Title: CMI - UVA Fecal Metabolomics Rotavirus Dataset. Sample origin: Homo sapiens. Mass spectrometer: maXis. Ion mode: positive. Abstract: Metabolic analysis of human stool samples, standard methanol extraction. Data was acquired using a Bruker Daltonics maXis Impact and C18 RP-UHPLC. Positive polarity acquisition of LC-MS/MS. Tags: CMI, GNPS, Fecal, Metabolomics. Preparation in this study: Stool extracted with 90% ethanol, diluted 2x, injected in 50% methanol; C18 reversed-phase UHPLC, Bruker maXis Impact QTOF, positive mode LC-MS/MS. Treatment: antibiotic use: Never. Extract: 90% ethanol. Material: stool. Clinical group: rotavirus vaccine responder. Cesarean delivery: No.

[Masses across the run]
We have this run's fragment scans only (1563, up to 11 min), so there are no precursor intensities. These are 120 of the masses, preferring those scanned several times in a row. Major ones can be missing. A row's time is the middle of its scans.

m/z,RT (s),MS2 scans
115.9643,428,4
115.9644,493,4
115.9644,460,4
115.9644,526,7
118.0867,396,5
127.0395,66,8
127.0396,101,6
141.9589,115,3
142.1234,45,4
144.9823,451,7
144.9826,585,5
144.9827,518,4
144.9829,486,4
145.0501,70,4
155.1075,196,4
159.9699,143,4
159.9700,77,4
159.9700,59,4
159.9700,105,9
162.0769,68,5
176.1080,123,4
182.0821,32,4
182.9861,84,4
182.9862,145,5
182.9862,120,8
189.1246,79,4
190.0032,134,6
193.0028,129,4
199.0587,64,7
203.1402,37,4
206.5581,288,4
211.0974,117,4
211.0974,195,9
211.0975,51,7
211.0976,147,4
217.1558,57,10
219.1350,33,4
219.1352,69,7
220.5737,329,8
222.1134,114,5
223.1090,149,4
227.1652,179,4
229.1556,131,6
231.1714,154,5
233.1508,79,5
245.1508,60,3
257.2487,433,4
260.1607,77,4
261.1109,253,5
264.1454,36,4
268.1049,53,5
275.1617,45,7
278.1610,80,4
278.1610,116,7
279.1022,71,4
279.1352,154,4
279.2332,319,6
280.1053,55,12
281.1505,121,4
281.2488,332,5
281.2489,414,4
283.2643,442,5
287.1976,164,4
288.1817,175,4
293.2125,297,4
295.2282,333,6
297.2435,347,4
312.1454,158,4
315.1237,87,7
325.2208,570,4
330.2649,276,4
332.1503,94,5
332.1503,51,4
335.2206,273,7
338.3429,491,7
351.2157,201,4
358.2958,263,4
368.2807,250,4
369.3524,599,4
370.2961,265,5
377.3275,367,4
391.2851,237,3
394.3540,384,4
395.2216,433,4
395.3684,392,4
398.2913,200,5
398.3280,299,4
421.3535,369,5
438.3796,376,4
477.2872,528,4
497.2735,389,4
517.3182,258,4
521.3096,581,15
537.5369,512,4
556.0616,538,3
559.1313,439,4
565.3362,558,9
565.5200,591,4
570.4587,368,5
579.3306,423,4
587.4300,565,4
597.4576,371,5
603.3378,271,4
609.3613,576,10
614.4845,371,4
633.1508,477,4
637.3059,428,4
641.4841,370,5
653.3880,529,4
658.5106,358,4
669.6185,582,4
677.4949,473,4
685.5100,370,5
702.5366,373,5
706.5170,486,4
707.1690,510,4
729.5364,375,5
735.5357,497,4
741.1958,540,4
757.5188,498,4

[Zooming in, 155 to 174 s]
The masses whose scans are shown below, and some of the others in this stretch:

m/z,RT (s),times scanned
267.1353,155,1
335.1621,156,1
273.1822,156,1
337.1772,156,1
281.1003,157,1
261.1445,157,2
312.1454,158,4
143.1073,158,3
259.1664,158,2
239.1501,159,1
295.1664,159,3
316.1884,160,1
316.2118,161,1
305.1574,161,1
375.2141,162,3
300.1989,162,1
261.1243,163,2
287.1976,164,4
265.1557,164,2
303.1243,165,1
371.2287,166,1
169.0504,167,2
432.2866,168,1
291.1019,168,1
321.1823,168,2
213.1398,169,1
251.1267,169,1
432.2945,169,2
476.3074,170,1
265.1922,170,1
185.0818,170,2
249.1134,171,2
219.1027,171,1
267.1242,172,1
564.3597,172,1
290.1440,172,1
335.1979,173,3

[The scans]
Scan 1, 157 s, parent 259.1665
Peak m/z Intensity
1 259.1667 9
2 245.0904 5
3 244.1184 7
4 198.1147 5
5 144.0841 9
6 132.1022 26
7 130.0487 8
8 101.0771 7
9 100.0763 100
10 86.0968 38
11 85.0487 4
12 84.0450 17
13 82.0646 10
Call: Fragments: 132.1022 C6H14NO2+, 100.0763 C5H10NO+, 86.0968 C5H12N+, 84.0450 C4H6NO+, 82.0646 C5H8N+. C12H23N2O4+; most likely C12H22N2O4 as [M+H]+. No structure assigned. Estimated probability 0.92. Likely class: Carboxylic acids and derivatives.

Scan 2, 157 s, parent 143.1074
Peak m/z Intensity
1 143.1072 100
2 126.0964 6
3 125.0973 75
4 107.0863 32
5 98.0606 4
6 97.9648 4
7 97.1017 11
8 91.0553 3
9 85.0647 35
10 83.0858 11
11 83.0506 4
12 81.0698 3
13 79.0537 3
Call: C8H15O2+; most likely C8H14O2 as [M+H]+. No structure assigned. Estimated probability 0.78.

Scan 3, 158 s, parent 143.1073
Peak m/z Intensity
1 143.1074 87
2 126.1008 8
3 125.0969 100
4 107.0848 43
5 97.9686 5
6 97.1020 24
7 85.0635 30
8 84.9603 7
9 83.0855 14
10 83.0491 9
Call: Composition C8H15O2+; not identified further. This scan alone may not settle the call. Estimated probability 0.98.

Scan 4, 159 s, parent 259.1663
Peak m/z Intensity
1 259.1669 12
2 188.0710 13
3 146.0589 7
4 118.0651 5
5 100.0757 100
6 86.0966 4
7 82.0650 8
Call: C12H23N2O4+; most likely C12H22N2O4 as [M+H]+. No structure assigned. Estimated probability 0.81. Likely class: Carboxylic acids and derivatives. This scan alone may not settle the call.

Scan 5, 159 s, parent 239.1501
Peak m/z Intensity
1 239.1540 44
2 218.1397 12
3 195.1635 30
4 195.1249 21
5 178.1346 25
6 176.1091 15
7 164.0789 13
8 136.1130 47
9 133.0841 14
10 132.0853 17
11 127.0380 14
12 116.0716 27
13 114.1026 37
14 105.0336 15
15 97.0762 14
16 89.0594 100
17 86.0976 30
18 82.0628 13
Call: Composition C11H19N4O2+; not identified further. This scan alone may not settle the call. Estimated probability 0.93.

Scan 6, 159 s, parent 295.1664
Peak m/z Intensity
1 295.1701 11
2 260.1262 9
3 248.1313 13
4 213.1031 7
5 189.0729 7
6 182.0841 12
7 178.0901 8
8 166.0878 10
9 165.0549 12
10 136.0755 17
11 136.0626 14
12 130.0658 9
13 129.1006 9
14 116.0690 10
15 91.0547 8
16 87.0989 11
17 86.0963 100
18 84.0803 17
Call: C15H23N2O4+; most likely C15H22N2O4 as [M+H]+. No structure assigned. Estimated probability 0.93. Likely class: Carboxylic acids and derivatives.
Structure candidates for C15H22N2O4 [M+H]+, most likely first:
35% H-Leu-Tyr-OH, CC(C)CC(N)C(=O)NC(Cc1ccc(O)cc1)C(=O)O
10% Ile-Tyr, CCC(C)C(N)C(=O)NC(Cc1ccc(O)cc1)C(=O)O
55% not listed

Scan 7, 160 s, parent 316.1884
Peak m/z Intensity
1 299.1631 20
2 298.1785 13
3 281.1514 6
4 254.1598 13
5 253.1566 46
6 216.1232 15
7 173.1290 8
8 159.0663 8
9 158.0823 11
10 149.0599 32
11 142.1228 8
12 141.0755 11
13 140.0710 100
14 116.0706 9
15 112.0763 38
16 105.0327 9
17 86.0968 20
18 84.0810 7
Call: Assigned product ions: 299.1631 C14H23N2O5+, 253.1566 C13H21N2O3+, 149.0599 C9H9O2+, 140.0710 C7H10NO2+, 112.0763 C6H10NO+, 86.0968 C5H12N+. Ion formula probably C14H26N3O5+. Estimated probability 0.81.

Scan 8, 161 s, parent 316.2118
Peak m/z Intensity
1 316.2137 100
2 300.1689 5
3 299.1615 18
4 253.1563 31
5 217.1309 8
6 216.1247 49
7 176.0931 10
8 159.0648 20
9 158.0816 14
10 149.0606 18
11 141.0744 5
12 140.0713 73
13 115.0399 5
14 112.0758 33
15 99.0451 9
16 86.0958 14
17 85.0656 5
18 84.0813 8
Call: Ion formula probably C16H30NO5+. This scan alone may not settle the call. Estimated probability 0.58.
Structure candidates for C16H29NO5 [M+H]+, most likely first:
23% COC(=O)CCC(=O)OCCN1C(C)(C)CC(O)CC1(C)C
77% not listed

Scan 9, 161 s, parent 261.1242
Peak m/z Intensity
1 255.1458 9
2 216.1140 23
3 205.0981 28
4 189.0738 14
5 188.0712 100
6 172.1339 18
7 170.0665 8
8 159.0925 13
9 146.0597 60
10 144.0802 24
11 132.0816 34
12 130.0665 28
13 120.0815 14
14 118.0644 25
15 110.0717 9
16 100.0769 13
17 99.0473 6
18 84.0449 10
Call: Composition C14H17N2O3+; not identified further. Estimated probability 1.00. Likely class: Carboxylic acids and derivatives.

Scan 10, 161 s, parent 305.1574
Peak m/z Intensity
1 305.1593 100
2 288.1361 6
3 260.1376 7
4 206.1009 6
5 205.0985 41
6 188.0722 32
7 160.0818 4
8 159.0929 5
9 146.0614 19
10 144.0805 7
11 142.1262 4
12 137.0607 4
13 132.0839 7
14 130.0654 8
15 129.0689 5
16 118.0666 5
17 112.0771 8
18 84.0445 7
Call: Ion formula probably C12H26NaO7+. Another ion of the same compound would help confirm this.

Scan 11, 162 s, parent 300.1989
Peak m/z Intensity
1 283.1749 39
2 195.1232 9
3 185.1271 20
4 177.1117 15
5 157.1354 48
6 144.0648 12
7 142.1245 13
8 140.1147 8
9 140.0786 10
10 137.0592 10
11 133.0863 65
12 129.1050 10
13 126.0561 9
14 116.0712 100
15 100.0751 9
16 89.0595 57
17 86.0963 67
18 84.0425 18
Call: Fragments with one fitting formula: 126.0561 C6H8NO2+, 116.0712 C5H10NO2+, 89.0595 C4H9O2+, 86.0963 C5H12N+.

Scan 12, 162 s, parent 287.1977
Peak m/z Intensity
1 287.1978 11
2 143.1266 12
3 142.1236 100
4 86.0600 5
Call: C14H27N2O4+; most likely C14H26N2O4 as [M+H]+. No structure assigned. Estimated probability 0.97.

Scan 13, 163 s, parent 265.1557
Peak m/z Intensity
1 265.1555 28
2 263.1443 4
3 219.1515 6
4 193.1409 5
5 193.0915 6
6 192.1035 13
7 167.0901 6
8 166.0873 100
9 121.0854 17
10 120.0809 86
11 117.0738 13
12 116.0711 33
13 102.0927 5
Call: C14H21N2O3+; most likely C14H20N2O3 as [M+H]+. No structure assigned. Estimated probability 0.96. Likely class: Carboxylic acids and derivatives.

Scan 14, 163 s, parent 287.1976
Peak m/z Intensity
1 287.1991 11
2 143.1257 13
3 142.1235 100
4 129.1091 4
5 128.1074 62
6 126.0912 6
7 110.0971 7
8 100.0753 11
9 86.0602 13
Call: Fragments: 142.1235 C8H16NO+, 128.1074 C7H14NO+, 100.0753 C5H10NO+, 86.0602 C4H8NO+. C14H27N2O4+; most likely C14H26N2O4 as [M+H]+. No structure assigned. Estimated probability 0.93. Likely class: Carboxylic acids and derivatives.

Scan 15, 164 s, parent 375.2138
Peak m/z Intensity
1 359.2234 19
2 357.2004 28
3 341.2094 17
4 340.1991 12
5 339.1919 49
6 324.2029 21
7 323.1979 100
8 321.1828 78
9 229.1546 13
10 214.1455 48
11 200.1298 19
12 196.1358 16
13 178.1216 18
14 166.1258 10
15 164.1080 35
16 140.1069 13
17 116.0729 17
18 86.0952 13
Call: C17H31N2O7+; most likely C17H30N2O7 as [M+H]+. No structure assigned. Estimated probability 0.78.

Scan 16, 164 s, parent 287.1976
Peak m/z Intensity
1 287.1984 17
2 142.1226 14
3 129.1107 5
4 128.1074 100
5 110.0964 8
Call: Assigned product ions: 142.1226 C8H16NO+, 128.1074 C7H14NO+, 110.0964 C7H12N+. C14H27N2O4+; most likely C14H26N2O4 as [M+H]+. No structure assigned. Estimated probability 0.99. Likely class: Carboxylic acids and derivatives.

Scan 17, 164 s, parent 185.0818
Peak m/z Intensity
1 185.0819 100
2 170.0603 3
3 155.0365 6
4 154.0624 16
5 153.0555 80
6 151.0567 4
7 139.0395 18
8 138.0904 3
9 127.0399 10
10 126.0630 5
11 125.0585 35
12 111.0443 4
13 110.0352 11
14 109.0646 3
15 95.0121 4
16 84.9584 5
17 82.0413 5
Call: Tentatively 3,4,5-Trimethoxyphenol, COc1cc(O)cc(OC)c1OC (C9H12O4, [M+H]+). Estimated probability 0.50. Likely class: Phenols.
Structure candidates for C9H12O4 [M+H]+, most likely first:
50% 3,4,5-Trimethoxyphenol, COc1cc(O)cc(OC)c1OC
6% 2,3,5-trimethoxyphenol, COc1cc(O)c(OC)c(OC)c1
6% 2,4,5-trimethoxyphenol, COc1cc(OC)c(OC)cc1O
5% 2,4,6-Trimethoxyphenol, COc1cc(OC)c(O)c(OC)c1
33% not listed

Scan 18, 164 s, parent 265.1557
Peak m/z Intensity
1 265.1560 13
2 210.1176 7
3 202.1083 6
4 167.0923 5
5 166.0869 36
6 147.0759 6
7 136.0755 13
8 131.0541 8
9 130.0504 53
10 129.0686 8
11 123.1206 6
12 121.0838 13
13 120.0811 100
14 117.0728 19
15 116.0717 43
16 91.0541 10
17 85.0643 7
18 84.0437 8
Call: C14H21N2O3+; most likely C14H20N2O3 as [M+H]+. No structure assigned. Estimated probability 0.83. Likely class: Carboxylic acids and derivatives.

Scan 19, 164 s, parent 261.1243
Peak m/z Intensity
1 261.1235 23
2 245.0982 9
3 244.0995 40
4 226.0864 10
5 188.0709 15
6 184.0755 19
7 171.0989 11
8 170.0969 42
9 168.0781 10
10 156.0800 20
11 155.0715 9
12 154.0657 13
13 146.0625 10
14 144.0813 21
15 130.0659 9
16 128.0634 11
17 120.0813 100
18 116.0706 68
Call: C14H17N2O3+; most likely C14H16N2O3 as [M+H]+. No structure assigned. Estimated probability 0.95.

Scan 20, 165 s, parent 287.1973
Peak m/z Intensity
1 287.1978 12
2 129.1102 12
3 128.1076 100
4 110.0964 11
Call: C14H27N2O4+; most likely C14H26N2O4 as [M+H]+. No structure assigned. Estimated probability 0.99.

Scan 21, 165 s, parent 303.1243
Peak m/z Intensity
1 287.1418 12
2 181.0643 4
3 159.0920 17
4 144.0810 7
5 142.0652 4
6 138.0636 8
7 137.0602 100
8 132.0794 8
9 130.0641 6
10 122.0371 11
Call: Ion formula probably C17H19O5+. Estimated probability 0.51.

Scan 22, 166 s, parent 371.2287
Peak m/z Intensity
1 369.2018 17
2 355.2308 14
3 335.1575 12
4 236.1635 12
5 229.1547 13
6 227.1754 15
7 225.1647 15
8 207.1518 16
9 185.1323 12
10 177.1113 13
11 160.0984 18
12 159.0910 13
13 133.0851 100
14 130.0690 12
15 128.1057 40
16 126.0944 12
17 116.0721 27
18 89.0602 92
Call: Ion formula probably C16H35O9+. This scan alone may not settle the call.

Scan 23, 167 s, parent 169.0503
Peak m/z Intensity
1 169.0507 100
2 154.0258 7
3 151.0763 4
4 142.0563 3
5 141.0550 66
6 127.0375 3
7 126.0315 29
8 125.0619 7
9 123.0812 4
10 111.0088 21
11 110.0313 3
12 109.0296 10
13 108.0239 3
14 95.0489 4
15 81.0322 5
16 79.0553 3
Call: C8H9O4+; most likely C8H8O4 as [M+H]+. No structure assigned. Estimated probability 0.90.
Structure candidates for C8H8O4 [M+H]+, most likely first:
10% 2,6-Dimethoxyquinone, COC1=CC(=O)C=C(OC)C1=O
9% 2-hydroxy-5-methoxy-3-methylcyclohexa-2,5-diene-1,4-dione, COC1=CC(=O)C(O)=C(C)C1=O
6% 3-methoxy-6-methylcyclohex-5-ene-1,2,4-trione, COC1C(=O)C=C(C)C(=O)C1=O
75% not listed

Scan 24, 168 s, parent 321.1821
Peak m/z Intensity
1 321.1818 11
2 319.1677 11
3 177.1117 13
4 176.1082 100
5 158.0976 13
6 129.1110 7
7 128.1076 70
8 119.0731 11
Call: C17H25N2O4+; most likely C17H24N2O4 as [M+H]+. No structure assigned. Estimated probability 0.74.

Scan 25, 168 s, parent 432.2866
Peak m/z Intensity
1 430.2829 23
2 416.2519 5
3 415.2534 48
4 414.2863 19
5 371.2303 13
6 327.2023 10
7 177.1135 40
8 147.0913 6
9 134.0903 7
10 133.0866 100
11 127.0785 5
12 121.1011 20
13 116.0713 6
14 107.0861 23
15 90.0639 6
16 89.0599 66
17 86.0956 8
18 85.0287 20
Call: Ion formula probably C24H38N3O4+. Estimated probability 0.82.

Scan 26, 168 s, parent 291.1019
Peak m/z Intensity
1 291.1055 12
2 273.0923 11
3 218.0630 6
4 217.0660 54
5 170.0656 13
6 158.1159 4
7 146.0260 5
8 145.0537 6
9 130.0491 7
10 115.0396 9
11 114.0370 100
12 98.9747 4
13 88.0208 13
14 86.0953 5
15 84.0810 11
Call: Ion formula probably C11H19N2O5S+. Estimated probability 0.65.

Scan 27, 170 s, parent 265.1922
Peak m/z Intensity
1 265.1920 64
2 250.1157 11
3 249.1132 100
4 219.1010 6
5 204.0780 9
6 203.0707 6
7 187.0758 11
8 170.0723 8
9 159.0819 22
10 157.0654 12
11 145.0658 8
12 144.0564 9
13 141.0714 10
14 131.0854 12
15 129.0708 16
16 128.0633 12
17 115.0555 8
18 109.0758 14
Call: Fragments with one fitting formula: 131.0854 C10H11+, 129.0708 C10H9+, 115.0555 C9H7+, 109.0758 C6H9N2+.

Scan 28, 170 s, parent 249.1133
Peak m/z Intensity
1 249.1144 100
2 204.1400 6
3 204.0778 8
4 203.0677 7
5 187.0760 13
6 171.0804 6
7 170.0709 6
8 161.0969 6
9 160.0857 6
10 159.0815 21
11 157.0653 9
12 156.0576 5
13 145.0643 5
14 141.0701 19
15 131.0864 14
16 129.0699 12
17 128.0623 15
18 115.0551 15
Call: Composition C14H17O4+; not identified further. Estimated probability 1.00.

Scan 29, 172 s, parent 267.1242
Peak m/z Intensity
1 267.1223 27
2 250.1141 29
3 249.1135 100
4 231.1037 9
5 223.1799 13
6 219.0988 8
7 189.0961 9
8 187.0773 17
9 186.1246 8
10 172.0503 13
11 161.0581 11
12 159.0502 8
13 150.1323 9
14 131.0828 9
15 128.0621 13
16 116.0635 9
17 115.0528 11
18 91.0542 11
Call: Fragment formulas: 249.1135 C14H17O4+, 231.1037 C14H15O3+, 91.0542 C7H7+. Ion formula probably C14H19O5+. Estimated probability 0.82.

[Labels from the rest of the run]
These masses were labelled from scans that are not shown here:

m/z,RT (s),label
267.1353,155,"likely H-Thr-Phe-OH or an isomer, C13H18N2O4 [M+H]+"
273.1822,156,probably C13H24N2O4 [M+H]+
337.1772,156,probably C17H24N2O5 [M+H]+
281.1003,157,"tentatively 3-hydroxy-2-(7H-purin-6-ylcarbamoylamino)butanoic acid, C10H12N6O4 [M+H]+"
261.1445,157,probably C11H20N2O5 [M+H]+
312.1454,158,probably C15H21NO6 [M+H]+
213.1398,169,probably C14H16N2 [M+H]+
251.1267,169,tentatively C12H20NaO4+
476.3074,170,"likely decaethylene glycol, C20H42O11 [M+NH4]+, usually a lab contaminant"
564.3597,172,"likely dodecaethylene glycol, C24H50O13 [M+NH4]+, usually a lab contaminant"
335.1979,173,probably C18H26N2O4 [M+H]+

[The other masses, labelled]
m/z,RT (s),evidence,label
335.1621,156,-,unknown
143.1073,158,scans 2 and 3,probably C8H14O2 [M+H]+
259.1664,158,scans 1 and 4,probably C12H22N2O4 [M+H]+
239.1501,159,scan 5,probably C11H19N4O2+
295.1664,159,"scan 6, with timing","probably C15H22N2O4 [M+H]+, though it may just be [M+Na]+ of the molecule that gives 273.1822 (C13H24N2O4)"
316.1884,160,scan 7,tentatively C14H26N3O5+
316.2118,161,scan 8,tentatively C16H30NO5+
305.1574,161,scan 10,tentatively C12H26NaO7+
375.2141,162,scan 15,probably C17H30N2O7 [M+H]+
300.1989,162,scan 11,unknown
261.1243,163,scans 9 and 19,probably C14H16N2O3 [M+H]+
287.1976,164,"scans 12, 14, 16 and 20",probably C14H26N2O4 [M+H]+
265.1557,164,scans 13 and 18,probably C14H20N2O3 [M+H]+
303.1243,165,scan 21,tentatively C17H19O5+
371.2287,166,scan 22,tentatively C16H35O9+
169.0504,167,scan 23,probably C8H8O4 [M+H]+
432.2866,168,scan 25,tentatively C24H38N3O4+
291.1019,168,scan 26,tentatively C11H19N2O5S+
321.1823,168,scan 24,probably C17H24N2O4 [M+H]+
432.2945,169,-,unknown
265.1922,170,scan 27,unknown
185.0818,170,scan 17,"tentatively 3,4,5-Trimethoxyphenol, C9H12O4 [M+H]+"
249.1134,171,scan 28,C14H17O4+
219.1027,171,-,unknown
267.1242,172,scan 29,tentatively C14H19O5+
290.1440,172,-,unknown